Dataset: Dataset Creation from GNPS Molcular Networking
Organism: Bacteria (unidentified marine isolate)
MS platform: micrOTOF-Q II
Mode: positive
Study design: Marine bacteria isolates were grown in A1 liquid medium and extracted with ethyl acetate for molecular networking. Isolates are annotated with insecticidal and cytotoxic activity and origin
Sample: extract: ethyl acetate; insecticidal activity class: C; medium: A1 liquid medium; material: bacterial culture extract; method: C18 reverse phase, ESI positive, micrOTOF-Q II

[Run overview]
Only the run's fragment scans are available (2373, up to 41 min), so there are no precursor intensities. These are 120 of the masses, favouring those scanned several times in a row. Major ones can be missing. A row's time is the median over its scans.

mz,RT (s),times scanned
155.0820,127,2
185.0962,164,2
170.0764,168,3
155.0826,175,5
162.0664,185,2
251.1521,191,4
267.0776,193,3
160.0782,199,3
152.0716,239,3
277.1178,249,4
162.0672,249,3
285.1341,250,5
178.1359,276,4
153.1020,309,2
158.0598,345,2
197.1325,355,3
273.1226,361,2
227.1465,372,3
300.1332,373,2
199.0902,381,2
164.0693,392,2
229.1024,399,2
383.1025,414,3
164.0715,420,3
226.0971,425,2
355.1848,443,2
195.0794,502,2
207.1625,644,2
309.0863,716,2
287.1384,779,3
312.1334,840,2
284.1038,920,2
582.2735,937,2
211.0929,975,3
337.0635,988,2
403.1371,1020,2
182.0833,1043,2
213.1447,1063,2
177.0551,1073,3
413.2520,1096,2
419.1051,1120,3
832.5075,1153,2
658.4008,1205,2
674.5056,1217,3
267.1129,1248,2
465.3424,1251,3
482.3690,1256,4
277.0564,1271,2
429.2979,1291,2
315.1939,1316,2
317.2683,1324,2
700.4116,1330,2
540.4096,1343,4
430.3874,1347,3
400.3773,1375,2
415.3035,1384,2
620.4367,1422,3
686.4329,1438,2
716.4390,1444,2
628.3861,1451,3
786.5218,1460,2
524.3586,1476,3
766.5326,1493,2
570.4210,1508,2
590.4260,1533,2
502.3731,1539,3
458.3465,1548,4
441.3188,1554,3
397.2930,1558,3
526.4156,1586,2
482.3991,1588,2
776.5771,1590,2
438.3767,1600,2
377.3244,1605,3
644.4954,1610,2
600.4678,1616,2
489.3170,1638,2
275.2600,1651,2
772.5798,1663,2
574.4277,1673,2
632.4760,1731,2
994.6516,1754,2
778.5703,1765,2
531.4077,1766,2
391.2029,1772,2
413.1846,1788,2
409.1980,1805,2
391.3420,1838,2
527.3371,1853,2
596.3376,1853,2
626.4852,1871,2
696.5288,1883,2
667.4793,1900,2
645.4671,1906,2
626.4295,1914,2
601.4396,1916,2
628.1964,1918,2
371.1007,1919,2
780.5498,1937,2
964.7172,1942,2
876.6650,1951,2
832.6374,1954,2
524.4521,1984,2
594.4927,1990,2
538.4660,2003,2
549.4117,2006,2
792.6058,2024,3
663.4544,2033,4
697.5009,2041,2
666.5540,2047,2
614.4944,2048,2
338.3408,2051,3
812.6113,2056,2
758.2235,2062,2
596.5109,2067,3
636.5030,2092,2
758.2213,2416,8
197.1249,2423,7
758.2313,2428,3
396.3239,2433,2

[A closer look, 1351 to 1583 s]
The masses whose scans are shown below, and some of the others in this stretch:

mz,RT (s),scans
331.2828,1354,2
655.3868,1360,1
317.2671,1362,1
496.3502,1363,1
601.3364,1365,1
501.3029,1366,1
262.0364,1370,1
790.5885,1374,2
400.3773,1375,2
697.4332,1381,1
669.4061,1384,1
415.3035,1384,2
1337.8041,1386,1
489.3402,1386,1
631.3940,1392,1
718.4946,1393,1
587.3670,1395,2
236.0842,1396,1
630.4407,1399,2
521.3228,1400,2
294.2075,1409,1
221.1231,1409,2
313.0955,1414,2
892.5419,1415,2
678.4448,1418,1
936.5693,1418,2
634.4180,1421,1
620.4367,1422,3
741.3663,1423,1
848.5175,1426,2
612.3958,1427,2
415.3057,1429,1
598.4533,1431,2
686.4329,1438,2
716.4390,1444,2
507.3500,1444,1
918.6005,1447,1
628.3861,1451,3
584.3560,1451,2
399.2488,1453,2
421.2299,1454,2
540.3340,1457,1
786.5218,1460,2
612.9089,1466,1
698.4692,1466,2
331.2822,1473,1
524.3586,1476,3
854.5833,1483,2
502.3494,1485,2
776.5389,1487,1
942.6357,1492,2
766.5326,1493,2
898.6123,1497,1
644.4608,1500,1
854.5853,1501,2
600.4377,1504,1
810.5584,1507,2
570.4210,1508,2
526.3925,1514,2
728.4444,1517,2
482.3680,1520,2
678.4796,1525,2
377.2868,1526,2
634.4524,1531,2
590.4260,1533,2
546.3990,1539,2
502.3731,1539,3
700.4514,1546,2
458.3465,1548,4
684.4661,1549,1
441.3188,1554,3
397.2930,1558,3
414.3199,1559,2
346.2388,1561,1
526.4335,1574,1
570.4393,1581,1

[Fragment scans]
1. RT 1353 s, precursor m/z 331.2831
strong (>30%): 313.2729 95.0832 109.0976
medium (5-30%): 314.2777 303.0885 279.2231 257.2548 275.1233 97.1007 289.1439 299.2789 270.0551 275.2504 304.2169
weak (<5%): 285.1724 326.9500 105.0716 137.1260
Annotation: Ion C19H39O4+, likely [M+H]+ of C19H38O4; structure open. Confidence 0.82.
Annotated peaks:
95.0832 C7H11+
97.1007 C7H13+
313.2729 C19H37O3+

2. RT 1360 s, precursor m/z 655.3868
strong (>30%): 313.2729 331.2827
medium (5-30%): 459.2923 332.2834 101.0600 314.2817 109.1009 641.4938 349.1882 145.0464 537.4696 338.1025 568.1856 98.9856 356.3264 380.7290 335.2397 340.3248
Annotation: Ion formula probably C31H59O14+. Confidence 0.54.
Annotated peaks:
101.0600 C5H9O2+
109.1009 C8H13+
313.2729 C19H37O3+
331.2827 C19H39O4+
335.2397 C17H35O6+
349.1882 C16H29O8+
459.2923 C24H43O8+

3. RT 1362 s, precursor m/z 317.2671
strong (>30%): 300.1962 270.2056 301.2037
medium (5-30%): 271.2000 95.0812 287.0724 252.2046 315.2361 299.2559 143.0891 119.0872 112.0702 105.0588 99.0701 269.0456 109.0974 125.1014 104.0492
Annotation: Losses from the precursor: H2O to 299.2559. Formula: undetermined. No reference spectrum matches.

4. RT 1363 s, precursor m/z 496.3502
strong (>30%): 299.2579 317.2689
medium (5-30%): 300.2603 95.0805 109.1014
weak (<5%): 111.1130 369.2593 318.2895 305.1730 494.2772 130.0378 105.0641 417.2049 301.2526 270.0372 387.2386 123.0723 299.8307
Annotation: Probably MGMG 15:0, C24H46O9, as [M+NH4]+. Confidence 0.76.
Annotated peaks:
109.1014 C8H13+
299.2579 C18H35O3+
317.2689 C18H37O4+
369.2593 C21H37O5+

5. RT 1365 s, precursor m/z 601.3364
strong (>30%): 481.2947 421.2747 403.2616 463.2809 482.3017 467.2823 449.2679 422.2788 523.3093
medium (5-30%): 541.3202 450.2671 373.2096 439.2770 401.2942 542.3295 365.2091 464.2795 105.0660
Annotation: Losses from the precursor: C6H10O5 to 439.2770, C6H12O6 to 421.2747. Formula: undetermined. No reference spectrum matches.

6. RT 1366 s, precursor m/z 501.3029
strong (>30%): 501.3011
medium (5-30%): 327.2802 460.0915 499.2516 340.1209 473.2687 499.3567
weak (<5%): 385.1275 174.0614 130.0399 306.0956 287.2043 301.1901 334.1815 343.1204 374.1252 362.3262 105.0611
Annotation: Elutes with scan 4, and the two masses fit one molecule, C24H46O9, as [M+NH4]+ there and [M+Na]+ here. The ion is then C24H46NaO9+.

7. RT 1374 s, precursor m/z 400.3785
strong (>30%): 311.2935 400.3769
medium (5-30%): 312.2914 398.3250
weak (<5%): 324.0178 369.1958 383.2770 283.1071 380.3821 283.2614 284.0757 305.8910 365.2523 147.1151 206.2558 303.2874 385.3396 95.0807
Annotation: Ion formula probably C24H50NO3+. Confidence 0.65.
Annotated peaks:
311.2935 C20H39O2+
312.2914 C19H38NO2+
400.3769 C24H50NO3+ (precursor)

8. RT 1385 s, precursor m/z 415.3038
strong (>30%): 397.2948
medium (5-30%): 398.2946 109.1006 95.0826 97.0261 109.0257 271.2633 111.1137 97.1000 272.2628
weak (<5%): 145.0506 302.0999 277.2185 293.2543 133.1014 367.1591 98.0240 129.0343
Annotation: Fragments with one fitting formula: 97.1000 C7H13+. Formula: undetermined. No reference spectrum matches.

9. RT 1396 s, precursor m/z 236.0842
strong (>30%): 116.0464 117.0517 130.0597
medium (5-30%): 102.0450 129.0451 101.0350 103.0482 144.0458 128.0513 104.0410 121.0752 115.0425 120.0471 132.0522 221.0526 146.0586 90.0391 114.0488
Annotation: Losses from the precursor: C5H8O4 to 104.0410. Fragments with one fitting formula: 103.0482 C3H7N2O2+. Formula: undetermined. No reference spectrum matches.

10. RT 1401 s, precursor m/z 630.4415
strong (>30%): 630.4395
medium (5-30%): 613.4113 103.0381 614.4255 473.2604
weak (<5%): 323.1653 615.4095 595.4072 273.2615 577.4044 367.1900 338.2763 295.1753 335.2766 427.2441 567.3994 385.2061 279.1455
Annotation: Losses from the precursor: NH3 to 613.4113. Fragments with one fitting formula: 103.0381 C4H7O3+. Formula: undetermined. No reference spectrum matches.

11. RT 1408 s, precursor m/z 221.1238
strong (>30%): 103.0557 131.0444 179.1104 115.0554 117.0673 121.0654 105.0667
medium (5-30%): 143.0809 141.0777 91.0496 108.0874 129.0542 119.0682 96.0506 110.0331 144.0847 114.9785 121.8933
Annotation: Losses from the precursor: C2H2O to 179.1104. Formula: undetermined. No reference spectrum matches.

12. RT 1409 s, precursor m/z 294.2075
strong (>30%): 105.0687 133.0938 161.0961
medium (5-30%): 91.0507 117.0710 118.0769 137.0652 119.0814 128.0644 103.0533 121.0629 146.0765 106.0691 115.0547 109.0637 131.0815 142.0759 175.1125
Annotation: Composition C17H28NO3+; not identified further. Confidence 0.99.
Annotated peaks:
103.0533 C8H7+
105.0687 C8H9+
109.0637 C7H9O+
115.0547 C9H7+
117.0710 C9H9+
121.0629 C8H9O+
161.0961 C11H13O+
175.1125 C12H15O+

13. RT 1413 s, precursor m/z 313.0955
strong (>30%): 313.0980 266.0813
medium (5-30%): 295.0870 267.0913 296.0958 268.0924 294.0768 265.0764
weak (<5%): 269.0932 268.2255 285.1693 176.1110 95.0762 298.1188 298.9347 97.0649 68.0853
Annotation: Ion C20H13N2O2+, likely [M+H]+ of C20H12N2O2; structure open. Confidence 0.96.
Annotated peaks:
267.0913 C19H11N2+
295.0870 C20H11N2O+
313.0980 C20H13N2O2+ (precursor)
Structure candidates for C20H12N2O2 [M+H]+, most likely first:
5,8-dihydroquinolino[4,3-b]acridine-6,13-dione, O=c1c2ccccc2[nH]c2cc3c(=O)[nH]c4ccccc4c3cc12, p=19%
5,12-dihydroquinolino[4,3-j]phenanthridine-6,13-dione, O=c1[nH]c2ccccc2c2cc3c(=O)[nH]c4ccccc4c3cc12, p=13%
O=c1[nH]c2ccccc2c2c1c(=O)[nH]c1c3ccccc3ccc12, p=10%
Quinacridone, O=c1c2ccccc2[nH]c2cc3c(=O)c4ccccc4[nH]c3cc12, p=7%
5,13-dihydroquinolino[2,3-a]acridine-8,14-dione, O=c1c2ccccc2[nH]c2c1ccc1[nH]c3ccccc3c(=O)c12, p=4%
not listed, p=47%

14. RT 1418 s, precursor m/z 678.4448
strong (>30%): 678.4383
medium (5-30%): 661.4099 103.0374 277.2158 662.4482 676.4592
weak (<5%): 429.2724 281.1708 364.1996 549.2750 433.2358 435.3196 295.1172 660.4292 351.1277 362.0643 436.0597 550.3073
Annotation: Losses from the precursor: NH3 to 661.4099, H2O to 660.4292. Fragments with one fitting formula: 103.0374 C4H7O3+. Formula: undetermined. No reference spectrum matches.

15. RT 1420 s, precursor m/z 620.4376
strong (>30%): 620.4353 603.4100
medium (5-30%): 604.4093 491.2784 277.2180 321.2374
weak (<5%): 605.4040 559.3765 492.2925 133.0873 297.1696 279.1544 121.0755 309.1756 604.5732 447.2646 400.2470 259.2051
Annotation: Ion formula probably C32H62NO10+. Confidence 0.89.
Annotated peaks:
277.2180 C18H29O2+
321.2374 C20H33O3+
491.2784 C24H43O10+
559.3765 C30H55O9+
603.4100 C32H59O10+
604.4093 C31H58NO10+
620.4353 C32H62NO10+ (precursor)

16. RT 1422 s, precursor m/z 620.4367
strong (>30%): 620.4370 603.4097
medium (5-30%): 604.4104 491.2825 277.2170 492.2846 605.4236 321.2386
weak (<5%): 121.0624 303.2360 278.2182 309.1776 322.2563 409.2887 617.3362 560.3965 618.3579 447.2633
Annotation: Tentatively Igepal CA, CC(C)(C)CC(C)(C)c1ccc(OCCOCCOCCOCCOCCOCCOCCOCCOCCO)cc1 (C32H58O10, [M+NH4]+). Confidence 0.50.
Annotated peaks:
121.0624 C8H9O+
277.2170 C18H29O2+
321.2386 C20H33O3+
491.2825 C24H43O10+
603.4097 C32H59O10+
620.4370 C32H62NO10+ (precursor)
Structure candidates for C32H58O10 [M+NH4]+, most likely first:
Igepal CA, CC(C)(C)CC(C)(C)c1ccc(OCCOCCOCCOCCOCCOCCOCCOCCOCCO)cc1, p=50%
not listed, p=50%

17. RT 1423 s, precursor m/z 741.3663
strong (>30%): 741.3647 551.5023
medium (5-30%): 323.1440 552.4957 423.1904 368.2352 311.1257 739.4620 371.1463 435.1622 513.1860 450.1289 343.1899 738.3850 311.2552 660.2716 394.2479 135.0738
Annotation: Formula: undetermined. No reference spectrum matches.

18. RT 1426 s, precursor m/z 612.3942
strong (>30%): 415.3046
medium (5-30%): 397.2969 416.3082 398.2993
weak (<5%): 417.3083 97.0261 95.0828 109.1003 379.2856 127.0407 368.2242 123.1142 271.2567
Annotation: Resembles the [M+NH4]+ spectrum of *OCC1OC(OC2OC(CO)C(O)C(O)C2O)C(O)C(O)C1O with * = one 11:0 acyl chain (m/z 528.3015); the precursor differs by +C6H12. So [M+NH4]+ of C29H54O12. Treat the relationship as a lead only.
Annotated peaks:
97.0261 C5H5O2+
109.1003 C8H13+
415.3046 C23H43O6+

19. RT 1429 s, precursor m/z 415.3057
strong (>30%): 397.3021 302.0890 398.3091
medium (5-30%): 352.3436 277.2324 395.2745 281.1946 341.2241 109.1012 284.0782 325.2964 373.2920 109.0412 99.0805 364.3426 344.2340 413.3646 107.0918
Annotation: Losses from the precursor: C2H2O to 373.2920. Fragments with one fitting formula: 109.1012 C8H13+. Formula: undetermined. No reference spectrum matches.

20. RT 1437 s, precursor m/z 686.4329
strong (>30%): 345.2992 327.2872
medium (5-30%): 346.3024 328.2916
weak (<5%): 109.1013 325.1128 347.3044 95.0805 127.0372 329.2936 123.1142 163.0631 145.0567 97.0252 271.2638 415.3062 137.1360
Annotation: Ion formula probably C32H64NO14+.
Annotated peaks:
109.1013 C8H13+
327.2872 C20H39O3+
345.2992 C20H41O4+

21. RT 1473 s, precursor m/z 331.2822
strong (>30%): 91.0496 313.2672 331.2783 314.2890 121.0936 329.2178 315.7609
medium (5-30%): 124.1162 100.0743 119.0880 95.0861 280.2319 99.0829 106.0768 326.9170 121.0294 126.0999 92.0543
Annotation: Fragments with one fitting formula: 95.0861 C7H11+. Formula: undetermined. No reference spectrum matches.

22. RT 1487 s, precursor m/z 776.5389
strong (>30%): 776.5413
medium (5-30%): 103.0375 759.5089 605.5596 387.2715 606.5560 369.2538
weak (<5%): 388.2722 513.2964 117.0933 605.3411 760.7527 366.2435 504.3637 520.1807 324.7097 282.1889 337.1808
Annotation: Losses from the precursor: NH3 to 759.5089. Fragments with one fitting formula: 103.0375 C4H7O3+. Formula: undetermined. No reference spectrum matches.

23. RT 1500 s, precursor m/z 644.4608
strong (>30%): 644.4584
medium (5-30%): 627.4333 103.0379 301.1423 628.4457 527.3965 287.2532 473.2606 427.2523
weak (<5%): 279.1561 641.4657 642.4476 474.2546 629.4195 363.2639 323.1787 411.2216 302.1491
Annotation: Losses from the precursor: NH3 to 627.4333. Fragments with one fitting formula: 103.0379 C4H7O3+. Formula candidates: C37H62N3O6+, score 0.38. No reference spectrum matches.

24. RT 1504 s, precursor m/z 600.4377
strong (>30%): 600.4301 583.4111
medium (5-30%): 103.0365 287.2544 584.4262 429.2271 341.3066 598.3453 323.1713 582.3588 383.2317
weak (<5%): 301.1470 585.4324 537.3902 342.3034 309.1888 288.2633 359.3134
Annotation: Losses from the precursor: NH3 to 583.4111. Formula: undetermined. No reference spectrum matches.

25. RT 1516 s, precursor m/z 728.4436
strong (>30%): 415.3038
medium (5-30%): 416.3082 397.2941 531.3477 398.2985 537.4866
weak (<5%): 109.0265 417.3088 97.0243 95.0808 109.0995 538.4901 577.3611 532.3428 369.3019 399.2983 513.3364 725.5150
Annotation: Formula candidates: C36H68NNaO10P+, score 0.23. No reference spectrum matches.

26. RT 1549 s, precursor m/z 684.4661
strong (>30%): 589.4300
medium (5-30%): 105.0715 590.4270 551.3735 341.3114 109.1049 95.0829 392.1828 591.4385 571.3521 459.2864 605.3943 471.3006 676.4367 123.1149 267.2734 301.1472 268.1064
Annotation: Formula candidates: C41H66NO5S+, score 0.10. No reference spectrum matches.

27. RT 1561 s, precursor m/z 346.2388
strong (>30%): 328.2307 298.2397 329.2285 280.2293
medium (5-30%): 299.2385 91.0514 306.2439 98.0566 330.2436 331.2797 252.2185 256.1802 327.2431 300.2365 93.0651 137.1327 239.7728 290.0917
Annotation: Ion formula probably C21H32NO3+.

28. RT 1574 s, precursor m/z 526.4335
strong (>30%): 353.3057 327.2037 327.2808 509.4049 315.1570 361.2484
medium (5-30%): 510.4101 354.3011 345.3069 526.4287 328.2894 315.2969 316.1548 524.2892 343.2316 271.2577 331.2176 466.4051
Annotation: Losses from the precursor: NH3 to 509.4049. Formula candidates: C33H56N3O2+, score 0.44. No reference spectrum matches.

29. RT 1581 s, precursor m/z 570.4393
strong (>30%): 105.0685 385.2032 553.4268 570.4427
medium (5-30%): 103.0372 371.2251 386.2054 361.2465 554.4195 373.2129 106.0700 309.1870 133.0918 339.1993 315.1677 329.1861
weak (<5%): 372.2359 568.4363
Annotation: Fragments with one fitting formula: 103.0372 C4H7O3+. Formula candidates: C32H60NO7+, score 0.22. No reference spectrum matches.

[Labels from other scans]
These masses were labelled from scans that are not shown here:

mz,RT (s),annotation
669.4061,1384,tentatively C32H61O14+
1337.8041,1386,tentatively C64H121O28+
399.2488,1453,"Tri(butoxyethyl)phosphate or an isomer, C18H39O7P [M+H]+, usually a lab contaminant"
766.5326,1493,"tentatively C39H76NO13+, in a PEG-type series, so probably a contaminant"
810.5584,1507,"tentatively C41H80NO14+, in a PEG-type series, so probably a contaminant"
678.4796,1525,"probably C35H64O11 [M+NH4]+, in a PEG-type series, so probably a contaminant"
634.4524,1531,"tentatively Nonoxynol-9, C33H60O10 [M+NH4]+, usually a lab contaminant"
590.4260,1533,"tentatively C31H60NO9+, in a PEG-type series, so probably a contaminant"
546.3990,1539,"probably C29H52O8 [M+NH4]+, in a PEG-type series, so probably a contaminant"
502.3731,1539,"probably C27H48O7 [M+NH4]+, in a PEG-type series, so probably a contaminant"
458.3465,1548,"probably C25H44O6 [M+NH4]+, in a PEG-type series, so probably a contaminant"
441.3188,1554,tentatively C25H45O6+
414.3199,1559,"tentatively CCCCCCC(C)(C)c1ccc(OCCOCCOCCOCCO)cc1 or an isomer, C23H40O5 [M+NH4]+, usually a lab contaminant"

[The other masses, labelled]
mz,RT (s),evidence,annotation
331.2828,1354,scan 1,probably C19H38O4 [M+H]+
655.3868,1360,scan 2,tentatively C31H59O14+
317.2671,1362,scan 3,unlabelled
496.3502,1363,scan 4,"likely MGMG 15:0, C24H46O9 [M+NH4]+"
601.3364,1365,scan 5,unlabelled
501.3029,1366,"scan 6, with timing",probably [M+Na]+ of the molecule that gives 496.3502 (likely MGMG 15:0)
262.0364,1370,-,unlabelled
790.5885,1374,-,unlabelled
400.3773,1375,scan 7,tentatively C24H50NO3+
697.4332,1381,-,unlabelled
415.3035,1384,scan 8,unlabelled
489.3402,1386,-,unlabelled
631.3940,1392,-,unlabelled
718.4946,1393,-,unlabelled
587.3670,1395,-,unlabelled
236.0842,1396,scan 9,unlabelled
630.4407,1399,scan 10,unlabelled
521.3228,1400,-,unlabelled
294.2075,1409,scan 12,C17H28NO3+
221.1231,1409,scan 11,unlabelled
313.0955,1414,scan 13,probably C20H12N2O2 [M+H]+
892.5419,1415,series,"probably an ethoxylated polymer, in a series 44.026 Da apart in neutral mass"
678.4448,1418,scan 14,unlabelled
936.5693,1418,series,"probably an ethoxylated polymer, in a series 44.026 Da apart in neutral mass"
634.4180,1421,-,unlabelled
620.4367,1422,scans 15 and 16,"tentatively Igepal CA, C32H58O10 [M+NH4]+, usually a lab contaminant"
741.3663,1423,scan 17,unlabelled
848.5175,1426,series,"probably an ethoxylated polymer, in a series 44.026 Da apart in neutral mass"
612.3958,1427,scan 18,probably C29H54O12 [M+NH4]+
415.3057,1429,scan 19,unlabelled
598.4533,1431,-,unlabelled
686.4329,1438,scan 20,tentatively C32H64NO14+
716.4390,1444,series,"probably an ethoxylated polymer, in a series 44.026 Da apart in neutral mass"
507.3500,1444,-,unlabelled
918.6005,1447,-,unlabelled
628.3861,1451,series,"probably an ethoxylated polymer, in a series 44.026 Da apart in neutral mass"
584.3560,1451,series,"probably an ethoxylated polymer, in a series 44.026 Da apart in neutral mass"
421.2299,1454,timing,"probably [M+Na]+ of the molecule that gives 399.2488 (Tri(butoxyethyl)phosphate or an isomer), usually a lab contaminant"
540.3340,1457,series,"probably an ethoxylated polymer, in a series 44.026 Da apart in neutral mass"
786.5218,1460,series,"probably an ethoxylated polymer, in a series 44.026 Da apart in neutral mass"
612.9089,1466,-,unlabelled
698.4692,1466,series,"probably an ethoxylated polymer, in a series 44.026 Da apart in neutral mass"
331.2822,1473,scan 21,unlabelled
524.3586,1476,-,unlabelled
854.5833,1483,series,"probably an ethoxylated polymer, in a series 44.026 Da apart in neutral mass"
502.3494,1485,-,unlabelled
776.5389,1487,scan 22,unlabelled
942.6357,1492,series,"probably an ethoxylated polymer, in a series 44.026 Da apart in neutral mass"
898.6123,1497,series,"probably an ethoxylated polymer, in a series 44.026 Da apart in neutral mass"
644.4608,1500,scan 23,unlabelled
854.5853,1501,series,"probably an ethoxylated polymer, in a series 44.026 Da apart in neutral mass"
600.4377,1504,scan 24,unlabelled
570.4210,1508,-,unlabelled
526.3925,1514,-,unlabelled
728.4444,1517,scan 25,unlabelled
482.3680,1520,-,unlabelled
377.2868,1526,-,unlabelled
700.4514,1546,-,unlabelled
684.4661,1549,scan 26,unlabelled
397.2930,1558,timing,"probably [M+H]+ of the molecule that gives 414.3199 (tentatively CCCCCCC(C)(C)c1ccc(OCCOCCOCCOCCO)cc1 or an isomer), usually a lab contaminant"
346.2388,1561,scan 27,tentatively C21H32NO3+
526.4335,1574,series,"probably an ethoxylated polymer, in a series 44.026 Da apart in neutral mass"
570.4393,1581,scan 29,unlabelled

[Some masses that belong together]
- At 1363 s, 2 masses probably come from one molecule, likely MGMG 15:0 (C24H46O9): 496.3502 [M+NH4]+ and 501.3029 [M+Na]+.
- At 1453 s, 2 masses probably come from one molecule, Tri(butoxyethyl)phosphate or an isomer (C18H39O7P), usually a lab contaminant: 399.2488 [M+H]+ and 421.2299 [M+Na]+.
- At 1559 s, 2 masses probably come from one molecule, tentatively CCCCCCC(C)(C)c1ccc(OCCOCCOCCOCCO)cc1 or an isomer (C23H40O5), usually a lab contaminant: 414.3199 [M+NH4]+ and 397.2930 [M+H]+.